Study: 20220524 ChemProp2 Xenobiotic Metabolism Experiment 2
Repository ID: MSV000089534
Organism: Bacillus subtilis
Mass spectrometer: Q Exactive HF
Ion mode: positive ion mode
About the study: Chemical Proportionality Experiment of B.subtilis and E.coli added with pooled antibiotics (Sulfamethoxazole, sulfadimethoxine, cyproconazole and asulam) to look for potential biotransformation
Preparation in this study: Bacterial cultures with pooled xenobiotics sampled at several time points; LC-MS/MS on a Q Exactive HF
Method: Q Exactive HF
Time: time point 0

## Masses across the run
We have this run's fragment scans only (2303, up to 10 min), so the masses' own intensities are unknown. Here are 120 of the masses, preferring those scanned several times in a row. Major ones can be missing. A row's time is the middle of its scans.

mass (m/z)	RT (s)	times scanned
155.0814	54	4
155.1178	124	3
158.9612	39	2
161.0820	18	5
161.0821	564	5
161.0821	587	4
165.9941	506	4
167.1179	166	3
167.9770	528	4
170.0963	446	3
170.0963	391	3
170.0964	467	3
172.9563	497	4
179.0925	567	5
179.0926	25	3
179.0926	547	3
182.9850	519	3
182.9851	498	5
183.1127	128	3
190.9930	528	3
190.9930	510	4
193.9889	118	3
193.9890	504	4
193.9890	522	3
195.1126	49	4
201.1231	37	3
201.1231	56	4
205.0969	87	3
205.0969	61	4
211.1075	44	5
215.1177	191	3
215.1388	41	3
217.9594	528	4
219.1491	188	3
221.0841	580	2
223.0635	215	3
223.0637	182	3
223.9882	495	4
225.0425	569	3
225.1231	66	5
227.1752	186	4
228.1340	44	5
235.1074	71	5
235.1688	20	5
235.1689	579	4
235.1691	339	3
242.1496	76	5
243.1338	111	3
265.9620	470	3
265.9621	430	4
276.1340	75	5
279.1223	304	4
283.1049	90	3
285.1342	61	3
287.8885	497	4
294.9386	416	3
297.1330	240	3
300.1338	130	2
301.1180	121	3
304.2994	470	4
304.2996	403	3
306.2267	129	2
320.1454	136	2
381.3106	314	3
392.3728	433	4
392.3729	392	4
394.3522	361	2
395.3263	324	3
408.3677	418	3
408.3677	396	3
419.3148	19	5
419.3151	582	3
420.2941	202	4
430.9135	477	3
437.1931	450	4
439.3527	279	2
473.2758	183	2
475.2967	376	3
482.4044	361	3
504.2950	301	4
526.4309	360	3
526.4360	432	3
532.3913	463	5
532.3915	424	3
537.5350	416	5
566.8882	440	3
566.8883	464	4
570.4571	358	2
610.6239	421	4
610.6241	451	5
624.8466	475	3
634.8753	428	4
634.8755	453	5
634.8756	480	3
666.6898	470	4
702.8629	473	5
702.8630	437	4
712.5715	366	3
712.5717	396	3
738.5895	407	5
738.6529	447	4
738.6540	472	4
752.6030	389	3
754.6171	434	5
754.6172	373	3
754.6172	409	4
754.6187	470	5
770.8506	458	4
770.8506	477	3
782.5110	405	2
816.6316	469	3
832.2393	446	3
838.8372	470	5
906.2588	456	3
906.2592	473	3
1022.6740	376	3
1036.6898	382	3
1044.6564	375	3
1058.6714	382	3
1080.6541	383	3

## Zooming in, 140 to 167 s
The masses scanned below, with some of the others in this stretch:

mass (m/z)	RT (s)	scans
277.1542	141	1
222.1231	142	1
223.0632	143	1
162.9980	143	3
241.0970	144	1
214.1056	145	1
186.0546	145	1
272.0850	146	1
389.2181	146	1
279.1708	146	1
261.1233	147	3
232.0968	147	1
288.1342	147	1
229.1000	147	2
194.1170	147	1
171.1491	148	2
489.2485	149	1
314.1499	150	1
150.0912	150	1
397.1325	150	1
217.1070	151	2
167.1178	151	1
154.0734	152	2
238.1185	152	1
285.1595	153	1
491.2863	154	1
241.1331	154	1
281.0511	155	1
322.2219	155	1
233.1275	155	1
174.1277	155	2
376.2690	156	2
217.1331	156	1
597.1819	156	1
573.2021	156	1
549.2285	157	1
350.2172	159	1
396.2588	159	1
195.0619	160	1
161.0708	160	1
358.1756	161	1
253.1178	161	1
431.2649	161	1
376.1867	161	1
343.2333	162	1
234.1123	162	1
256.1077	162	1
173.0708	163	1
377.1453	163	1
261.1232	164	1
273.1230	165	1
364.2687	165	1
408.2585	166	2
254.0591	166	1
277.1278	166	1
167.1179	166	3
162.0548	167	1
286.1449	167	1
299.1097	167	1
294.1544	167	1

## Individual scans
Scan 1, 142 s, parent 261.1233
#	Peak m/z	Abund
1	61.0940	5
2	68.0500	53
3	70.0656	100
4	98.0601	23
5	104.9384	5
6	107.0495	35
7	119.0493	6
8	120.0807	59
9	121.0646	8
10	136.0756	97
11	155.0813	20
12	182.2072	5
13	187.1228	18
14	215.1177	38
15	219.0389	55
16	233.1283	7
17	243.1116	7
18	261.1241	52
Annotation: [M+H]+ of C14H16N2O3; probably cyclo(tyrosyl-prolyl), O=C1NC(Cc2ccc(O)cc2)C(=O)N2CCCC12 or a near isomer.
Peaks:
261.1241: C14H17N2O3+ (precursor)
233.1283: C13H17N2O2+ loss of CO
215.1177: C13H15N2O+ loss of CH2O2
187.1228: C12H15N2+ loss of C2H2O3
155.0813: C7H11N2O2+
136.0756: C8H10NO+
121.0646: C8H9O+
120.0807: C8H10N+
119.0493: C8H7O+
107.0495: C7H7O+
98.0601: C5H8NO+
70.0656: C4H8N+
68.0500: C4H6N+

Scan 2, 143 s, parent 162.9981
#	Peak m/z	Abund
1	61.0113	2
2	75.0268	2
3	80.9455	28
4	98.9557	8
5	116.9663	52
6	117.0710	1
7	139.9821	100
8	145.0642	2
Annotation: Likely inorganic or metal-containing ion.

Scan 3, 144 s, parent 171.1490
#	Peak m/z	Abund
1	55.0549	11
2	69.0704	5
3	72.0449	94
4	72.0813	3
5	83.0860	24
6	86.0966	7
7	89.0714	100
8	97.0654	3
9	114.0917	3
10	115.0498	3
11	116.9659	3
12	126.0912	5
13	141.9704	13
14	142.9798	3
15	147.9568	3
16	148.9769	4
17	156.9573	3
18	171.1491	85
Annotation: C9H19N2O+; most likely C9H18N2O as [M+H]+. No structure assigned.
Candidates for C9H18N2O [M+H]+, with the chance of each:
3-Cyclohexyl-1,1-dimethylurea, CN(C)C(=O)NC1CCCCC1, p=0.38
something else, p=0.62
Peaks:
171.1491: C9H19N2O+ (precursor)
126.0912: C7H12NO+ loss of C2H7N
89.0714: C3H9N2O+ loss of C6H10
86.0966: C5H12N+ loss of C4H7NO
83.0860: C6H11+ loss of C3H8N2O
72.0449: C3H6NO+ loss of C6H13N
69.0704: C5H9+
55.0549: C4H7+

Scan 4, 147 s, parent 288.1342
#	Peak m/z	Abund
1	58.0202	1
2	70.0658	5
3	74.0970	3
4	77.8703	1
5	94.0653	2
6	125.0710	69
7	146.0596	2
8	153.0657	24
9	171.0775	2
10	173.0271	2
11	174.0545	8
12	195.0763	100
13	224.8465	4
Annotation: Ion formula C15H18N3O3+; adduct and structure open.
Peaks:
195.0763: C9H11N2O3+ loss of C6H7N
174.0545: C10H8NO2+
153.0657: C7H9N2O2+
125.0710: C6H9N2O+
70.0658: C4H8N+

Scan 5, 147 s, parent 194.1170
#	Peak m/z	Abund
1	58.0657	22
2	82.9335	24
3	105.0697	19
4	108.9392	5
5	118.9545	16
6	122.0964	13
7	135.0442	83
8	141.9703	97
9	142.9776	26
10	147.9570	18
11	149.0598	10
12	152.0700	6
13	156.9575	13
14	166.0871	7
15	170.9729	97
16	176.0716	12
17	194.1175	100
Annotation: Ion formula C11H16NO2+; adduct and structure open. A better scan would help confirm this. Much of the strong signal is not assigned to this ion.

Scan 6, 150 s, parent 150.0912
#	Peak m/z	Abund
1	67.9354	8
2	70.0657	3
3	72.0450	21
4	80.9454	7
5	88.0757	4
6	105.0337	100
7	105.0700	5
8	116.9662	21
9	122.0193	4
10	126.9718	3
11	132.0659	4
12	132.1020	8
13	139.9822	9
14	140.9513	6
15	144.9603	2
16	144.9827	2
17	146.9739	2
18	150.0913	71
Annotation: Ion formula C9H12NO+; adduct and structure open. Another ion of the same compound would help confirm this.
Peaks:
150.0913: C9H12NO+ (precursor)
105.0700: C8H9+ loss of CH3NO
105.0337: C7H5O+ loss of C2H7N
72.0450: C3H6NO+ loss of C6H6

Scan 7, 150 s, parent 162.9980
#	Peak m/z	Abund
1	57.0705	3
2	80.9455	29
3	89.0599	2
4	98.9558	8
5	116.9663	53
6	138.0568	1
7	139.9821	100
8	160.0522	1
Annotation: Likely inorganic or metal-containing ion.

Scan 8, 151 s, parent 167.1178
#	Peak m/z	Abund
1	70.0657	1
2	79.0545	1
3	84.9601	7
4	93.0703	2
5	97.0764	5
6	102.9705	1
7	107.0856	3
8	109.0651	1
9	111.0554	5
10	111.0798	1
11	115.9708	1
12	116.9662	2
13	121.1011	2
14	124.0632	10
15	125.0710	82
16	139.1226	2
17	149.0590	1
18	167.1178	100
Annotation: [M+H]+ of C9H14N2O, probably 3-Isobutyl-2-methoxypyrazine, COc1nccnc1CC(C)C.
Candidates for C9H14N2O [M+H]+, with the chance of each:
3-Isobutyl-2-methoxypyrazine, COc1nccnc1CC(C)C, p=0.74
5-methyl-3-(2-methylpropyl)-1H-pyrazin-2-one, Cc1c[nH]c(=O)c(CC(C)C)n1, p=0.04
something else, p=0.22
Peaks:
167.1178: C9H15N2O+ (precursor)
125.0710: C6H9N2O+ loss of C3H6
124.0632: C6H8N2O+•
111.0554: C5H7N2O+ (piece *c1nccnc1OC)
97.0764: C5H9N2+ loss of C4H6O

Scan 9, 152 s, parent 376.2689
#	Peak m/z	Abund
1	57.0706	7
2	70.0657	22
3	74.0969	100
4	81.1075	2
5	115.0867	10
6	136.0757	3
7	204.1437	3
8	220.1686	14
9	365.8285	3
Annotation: Low-mass fragments fit 115.0867 C5H11N2O+, 74.0969 C4H12N+. Formula candidates: C19H38NO6+, score 0.39. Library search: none.

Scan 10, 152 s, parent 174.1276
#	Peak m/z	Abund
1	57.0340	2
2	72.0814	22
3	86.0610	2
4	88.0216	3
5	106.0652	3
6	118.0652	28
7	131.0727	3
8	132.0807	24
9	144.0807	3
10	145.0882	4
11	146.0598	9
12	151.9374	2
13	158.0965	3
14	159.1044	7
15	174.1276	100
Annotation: C12H16N+; most likely C12H15N as [M+H]+. No structure assigned.
Candidates for C12H15N [M+H]+, with the chance of each:
2,2,4-Trimethyl-1,2-dihydroquinoline, CC1=CC(C)(C)Nc2ccccc21, p=0.40
something else, p=0.60
Peaks:
174.1276: C12H16N+ (precursor)
159.1044: C11H13N+•
158.0965: C11H12N+ loss of CH4
145.0882: C10H11N+•
144.0807: C10H10N+ loss of C2H6
132.0807: C9H10N+ loss of C3H6
118.0652: C8H8N+ loss of C4H8
106.0652: C7H8N+ loss of C5H8
72.0814: C4H10N+

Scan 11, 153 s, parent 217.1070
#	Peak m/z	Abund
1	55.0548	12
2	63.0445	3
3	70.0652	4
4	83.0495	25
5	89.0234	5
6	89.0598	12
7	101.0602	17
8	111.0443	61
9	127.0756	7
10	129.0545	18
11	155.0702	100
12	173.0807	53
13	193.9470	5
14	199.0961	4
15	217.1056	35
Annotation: Tentatively Lactone G (AA-DEG), O=C1CCCCC(=O)OCCOCCO1 (C10H16O5, [M+H]+).
Candidates for C10H16O5 [M+H]+, with the chance of each:
Lactone G (AA-DEG), O=C1CCCCC(=O)OCCOCCO1, p=0.61
something else, p=0.39
Peaks:
217.1056: C10H17O5+ (precursor)
173.0807: C8H13O4+ loss of C2H4O
155.0702: C8H11O3+ loss of C2H6O2
129.0545: C6H9O3+ loss of C4H8O2
127.0756: C7H11O2+ loss of C3H6O3
111.0443: C6H7O2+
101.0602: C5H9O2+
89.0598: C4H9O2+
89.0234: C3H5O3+
83.0495: C5H7O+
55.0548: C4H7+

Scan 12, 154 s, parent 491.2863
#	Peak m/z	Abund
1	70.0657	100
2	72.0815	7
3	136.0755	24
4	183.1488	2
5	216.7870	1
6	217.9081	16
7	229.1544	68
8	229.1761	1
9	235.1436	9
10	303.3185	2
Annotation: Tentative composition C25H39N4O6+.
Peaks:
235.1436: C13H19N2O2+
229.1544: C11H21N2O3+
136.0755: C8H10NO+
72.0815: C4H10N+
70.0657: C4H8N+

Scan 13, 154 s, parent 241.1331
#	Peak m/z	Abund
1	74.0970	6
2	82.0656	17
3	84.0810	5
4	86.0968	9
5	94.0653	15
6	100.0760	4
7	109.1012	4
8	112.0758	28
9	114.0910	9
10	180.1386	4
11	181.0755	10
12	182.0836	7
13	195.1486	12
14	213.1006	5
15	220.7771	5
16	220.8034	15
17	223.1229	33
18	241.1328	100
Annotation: C15H17N2O+; most likely C15H16N2O as [M+H]+. No structure assigned.
Candidates for C15H16N2O [M+H]+, with the chance of each:
4-(9H-pyrido[3,4-b]indol-1-yl)butan-1-ol, OCCCCc1nccc2c1[nH]c1ccccc12, p=0.22
CC(O)CCc1nccc2c1[nH]c1ccccc12 (in silico), p=0.03
2-methyl-3-(9H-pyrido[3,4-b]indol-1-yl)propan-1-ol, CC(CO)Cc1nccc2c1[nH]c1ccccc12, p=0.03
something else, p=0.72
Peaks:
241.1328: C15H17N2O+ (precursor)
223.1229: C15H15N2+ loss of H2O
182.0836: C12H10N2+•
181.0755: C12H9N2+ loss of C3H8O
114.0910: C6H12NO+
112.0758: C6H10NO+
109.1012: C8H13+
100.0760: C5H10NO+
94.0653: C6H8N+
86.0968: C5H12N+
84.0810: C5H10N+
82.0656: C5H8N+

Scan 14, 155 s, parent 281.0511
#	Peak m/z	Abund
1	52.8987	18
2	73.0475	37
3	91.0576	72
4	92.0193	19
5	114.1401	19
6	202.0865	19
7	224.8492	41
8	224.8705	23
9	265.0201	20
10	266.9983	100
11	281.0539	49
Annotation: Likely siloxane background ion.

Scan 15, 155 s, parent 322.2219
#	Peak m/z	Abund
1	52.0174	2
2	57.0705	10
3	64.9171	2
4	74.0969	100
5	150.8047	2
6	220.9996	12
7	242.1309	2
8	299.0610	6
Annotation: Ion formula C15H32NO6+; adduct and structure open.
Peaks:
74.0969: C4H12N+
57.0705: C4H9+

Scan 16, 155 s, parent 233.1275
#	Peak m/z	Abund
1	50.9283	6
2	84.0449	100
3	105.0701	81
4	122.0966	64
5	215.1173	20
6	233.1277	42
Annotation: [M+H]+ of C13H16N2O2, probably 5-oxo-N-(2-phenylethyl)pyrrolidine-2-carboxamide, O=C1CCC(C(=O)NCCc2ccccc2)N1.
Candidates for C13H16N2O2 [M+H]+, with the chance of each:
5-oxo-N-(2-phenylethyl)pyrrolidine-2-carboxamide, O=C1CCC(C(=O)NCCc2ccccc2)N1, p=0.75
something else, p=0.25
Peaks:
233.1277: C13H17N2O2+ (precursor)
215.1173: C13H15N2O+ loss of H2O
122.0966: C8H12N+ (piece *NCCc1ccccc1)
105.0701: C8H9+ (piece *CCc1ccccc1)
84.0449: C4H6NO+ (piece *C1CCC(=O)N1)

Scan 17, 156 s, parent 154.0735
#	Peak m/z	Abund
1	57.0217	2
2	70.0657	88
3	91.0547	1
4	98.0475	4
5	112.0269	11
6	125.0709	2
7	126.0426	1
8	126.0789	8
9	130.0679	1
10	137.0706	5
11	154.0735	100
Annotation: Precursor loses C3H6 to 112.0269. Low-mass fragments fit 137.0706 C7H9N2O+. No confident formula. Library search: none.

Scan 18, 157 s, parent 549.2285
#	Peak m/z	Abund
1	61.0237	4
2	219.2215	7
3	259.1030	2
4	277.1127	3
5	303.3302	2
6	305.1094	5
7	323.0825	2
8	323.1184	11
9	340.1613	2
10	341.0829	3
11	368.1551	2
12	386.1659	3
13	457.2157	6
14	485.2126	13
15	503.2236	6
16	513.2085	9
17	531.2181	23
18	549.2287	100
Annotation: Precursor loses H2O to 531.2181, 2 H2O to 513.2085, CH2O2 to 503.2236, CH2O2 + H2O to 485.2126. No confident formula. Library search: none.

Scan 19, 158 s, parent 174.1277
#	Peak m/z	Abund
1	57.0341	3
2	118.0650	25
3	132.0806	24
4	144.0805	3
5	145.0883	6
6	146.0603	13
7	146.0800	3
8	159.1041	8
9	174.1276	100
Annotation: [M+H]+ of C12H15N, probably 2,2,4-Trimethyl-1,2-dihydroquinoline, CC1=CC(C)(C)Nc2ccccc21.
Candidates for C12H15N [M+H]+, with the chance of each:
2,2,4-Trimethyl-1,2-dihydroquinoline, CC1=CC(C)(C)Nc2ccccc21, p=0.77
something else, p=0.23
Peaks:
174.1276: C12H16N+ (precursor)
159.1041: C11H13N+•
145.0883: C10H11N+•
144.0805: C10H10N+ loss of C2H6
132.0806: C9H10N+ loss of C3H6
118.0650: C8H8N+ loss of C4H8

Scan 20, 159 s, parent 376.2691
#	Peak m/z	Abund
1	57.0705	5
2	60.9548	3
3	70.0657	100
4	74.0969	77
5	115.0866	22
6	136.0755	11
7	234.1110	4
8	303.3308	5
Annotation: Low-mass fragments fit 136.0755 C8H10NO+, 115.0866 C5H11N2O+, 74.0969 C4H12N+. No confident formula. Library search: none.

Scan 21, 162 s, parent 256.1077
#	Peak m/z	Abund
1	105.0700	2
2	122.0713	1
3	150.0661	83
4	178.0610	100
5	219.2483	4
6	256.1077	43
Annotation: C14H14N3O2+; most likely C14H13N3O2 as [M+H]+. No structure assigned. A better scan would help confirm this.
Candidates for C14H13N3O2 [M+H]+, with the chance of each:
Cc1c(O)n2ncc(Cc3ccccc3)c2[nH]c1=O, p=0.17
something else, p=0.83
Peaks:
256.1077: C14H14N3O2+ (precursor)
178.0610: C8H8N3O2+ loss of C6H6
150.0661: C7H8N3O+

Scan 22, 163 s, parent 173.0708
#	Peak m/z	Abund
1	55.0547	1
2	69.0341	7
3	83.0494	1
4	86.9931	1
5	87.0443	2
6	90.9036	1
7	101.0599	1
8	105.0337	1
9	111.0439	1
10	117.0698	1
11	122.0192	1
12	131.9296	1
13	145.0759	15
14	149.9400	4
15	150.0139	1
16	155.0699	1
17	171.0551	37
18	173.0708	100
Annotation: Tentative composition C10H9N2O+.

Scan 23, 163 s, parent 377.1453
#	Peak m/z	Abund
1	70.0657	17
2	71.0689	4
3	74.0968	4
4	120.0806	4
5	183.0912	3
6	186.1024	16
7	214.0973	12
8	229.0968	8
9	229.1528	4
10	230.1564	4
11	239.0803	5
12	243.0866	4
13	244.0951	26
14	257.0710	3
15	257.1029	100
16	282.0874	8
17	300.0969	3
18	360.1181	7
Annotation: [M+H]+ of C17H20N4O6, probably Riboflavin, Cc1cc2nc3c(=O)[nH]c(=O)nc-3n(CC(O)C(O)C(O)CO)c2cc1C. Class: Pteridines and derivatives.
Candidates for C17H20N4O6 [M+H]+, with the chance of each:
Riboflavin, Cc1cc2nc3c(=O)[nH]c(=O)nc-3n(CC(O)C(O)C(O)CO)c2cc1C, p=0.79
something else, p=0.21
Peaks:
282.0874: C15H12N3O3+
229.0968: C13H13N2O2+
214.0973: C12H12N3O+
186.1024: C11H12N3+
74.0968: C4H12N+
70.0657: C4H8N+

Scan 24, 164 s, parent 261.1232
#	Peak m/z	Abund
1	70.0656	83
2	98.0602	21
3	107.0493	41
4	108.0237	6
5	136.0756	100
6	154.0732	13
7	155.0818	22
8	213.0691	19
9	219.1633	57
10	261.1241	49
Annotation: [M+H]+ of C14H16N2O3; a weak lead is cyclo(tyrosyl-prolyl), O=C1NC(Cc2ccc(O)cc2)C(=O)N2CCCC12 or something close to it.
Peaks:
261.1241: C14H17N2O3+ (precursor)
155.0818: C7H11N2O2+
154.0732: C7H10N2O2+•
136.0756: C8H10NO+
107.0493: C7H7O+
98.0602: C5H8NO+
70.0656: C4H8N+

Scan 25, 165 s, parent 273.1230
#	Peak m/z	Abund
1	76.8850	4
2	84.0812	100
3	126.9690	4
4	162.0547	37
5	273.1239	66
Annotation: C15H17N2O3+; most likely C15H16N2O3 as [M+H]+. No structure assigned.
Candidates for C15H16N2O3 [M+H]+, with the chance of each:
1-amino-N-(2-oxochromen-6-yl)cyclopentane-1-carboxamide, NC1(C(=O)Nc2ccc3oc(=O)ccc3c2)CCCC1, p=0.12
something else, p=0.88
Peaks:
273.1239: C15H17N2O3+ (precursor)
162.0547: C9H8NO2+
84.0812: C5H10N+

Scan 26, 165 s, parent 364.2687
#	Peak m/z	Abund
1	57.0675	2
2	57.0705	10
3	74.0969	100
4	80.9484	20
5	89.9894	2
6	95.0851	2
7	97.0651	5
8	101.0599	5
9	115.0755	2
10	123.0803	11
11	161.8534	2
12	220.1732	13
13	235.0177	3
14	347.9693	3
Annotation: Formula candidates: C18H38NO6+, score 0.69. Under C18H38NO6+: assigned product ions: 123.0803 C8H11O+, 101.0599 C5H9O2+, 97.0651 C6H9O+, 57.0705 C4H9+. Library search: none.

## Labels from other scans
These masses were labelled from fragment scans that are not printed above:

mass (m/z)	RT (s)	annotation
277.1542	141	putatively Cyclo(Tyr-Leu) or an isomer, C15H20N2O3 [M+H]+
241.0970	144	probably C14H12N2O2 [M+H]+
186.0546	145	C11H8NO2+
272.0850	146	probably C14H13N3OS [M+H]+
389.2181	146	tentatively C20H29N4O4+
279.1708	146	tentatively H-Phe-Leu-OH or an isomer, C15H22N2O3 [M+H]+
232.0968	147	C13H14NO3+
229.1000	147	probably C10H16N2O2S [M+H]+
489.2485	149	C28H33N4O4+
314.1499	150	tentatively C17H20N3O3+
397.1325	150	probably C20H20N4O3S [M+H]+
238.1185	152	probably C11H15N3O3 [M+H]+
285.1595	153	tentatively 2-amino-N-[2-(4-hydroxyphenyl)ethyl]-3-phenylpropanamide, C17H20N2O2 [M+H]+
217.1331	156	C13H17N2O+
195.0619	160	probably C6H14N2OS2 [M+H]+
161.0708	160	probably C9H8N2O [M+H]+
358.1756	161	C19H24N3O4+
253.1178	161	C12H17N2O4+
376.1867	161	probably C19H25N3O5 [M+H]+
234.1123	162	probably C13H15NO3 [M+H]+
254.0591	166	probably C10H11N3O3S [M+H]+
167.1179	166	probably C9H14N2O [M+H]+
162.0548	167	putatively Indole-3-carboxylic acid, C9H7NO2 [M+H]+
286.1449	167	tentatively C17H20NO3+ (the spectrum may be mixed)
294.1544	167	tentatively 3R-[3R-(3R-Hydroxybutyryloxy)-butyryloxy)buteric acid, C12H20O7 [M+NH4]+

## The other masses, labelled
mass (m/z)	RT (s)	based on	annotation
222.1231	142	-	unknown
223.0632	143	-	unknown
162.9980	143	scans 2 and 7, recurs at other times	probably an inorganic or metal-containing ion (perhaps background, or a peak's tail)
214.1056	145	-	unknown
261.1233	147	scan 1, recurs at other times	likely cyclo(tyrosyl-prolyl) or an isomer, C14H16N2O3 [M+H]+ (perhaps background, or a peak's tail)
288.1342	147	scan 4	C15H18N3O3+
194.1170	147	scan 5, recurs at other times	probably C11H16NO2+ (the spectrum may be mixed) (perhaps background, or a peak's tail)
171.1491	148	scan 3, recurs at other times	probably C9H18N2O [M+H]+ (perhaps background, or a peak's tail)
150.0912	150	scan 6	probably C9H12NO+
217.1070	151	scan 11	tentatively Lactone G (AA-DEG), C10H16O5 [M+H]+, usually a lab contaminant
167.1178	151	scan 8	likely 3-Isobutyl-2-methoxypyrazine, C9H14N2O [M+H]+
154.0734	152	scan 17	unknown
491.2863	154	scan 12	tentatively C25H39N4O6+
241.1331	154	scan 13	probably C15H16N2O [M+H]+
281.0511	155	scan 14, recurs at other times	probably a siloxane background ion (perhaps background, or a peak's tail)
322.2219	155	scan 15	C15H32NO6+
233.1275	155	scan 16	likely 5-oxo-N-(2-phenylethyl)pyrrolidine-2-carboxamide, C13H16N2O2 [M+H]+
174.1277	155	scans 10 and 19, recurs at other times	likely 2,2,4-Trimethyl-1,2-dihydroquinoline, C12H15N [M+H]+, usually a lab contaminant (perhaps background, or a peak's tail)
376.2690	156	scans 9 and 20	unknown
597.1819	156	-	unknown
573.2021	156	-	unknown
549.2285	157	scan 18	unknown
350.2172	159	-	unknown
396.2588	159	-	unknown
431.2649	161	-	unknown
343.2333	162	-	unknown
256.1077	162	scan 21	probably C14H13N3O2 [M+H]+
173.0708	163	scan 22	tentatively C10H9N2O+
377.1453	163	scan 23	likely Riboflavin, C17H20N4O6 [M+H]+
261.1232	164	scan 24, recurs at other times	tentatively cyclo(tyrosyl-prolyl) or an isomer, C14H16N2O3 [M+H]+ (perhaps background, or a peak's tail)
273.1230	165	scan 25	probably C15H16N2O3 [M+H]+
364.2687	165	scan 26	unknown
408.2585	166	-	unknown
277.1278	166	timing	probably [M+H]+ of the molecule that gives 294.1544 (C12H20O7)
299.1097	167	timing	probably [M+Na]+ of the molecule that gives 294.1544 (C12H20O7)

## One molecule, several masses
- At 167 s, 3 masses probably come from one molecule, tentatively 3R-[3R-(3R-Hydroxybutyryloxy)-butyryloxy)buteric acid (C12H20O7): 294.1544 [M+NH4]+, 277.1278 [M+H]+ and 299.1097 [M+Na]+.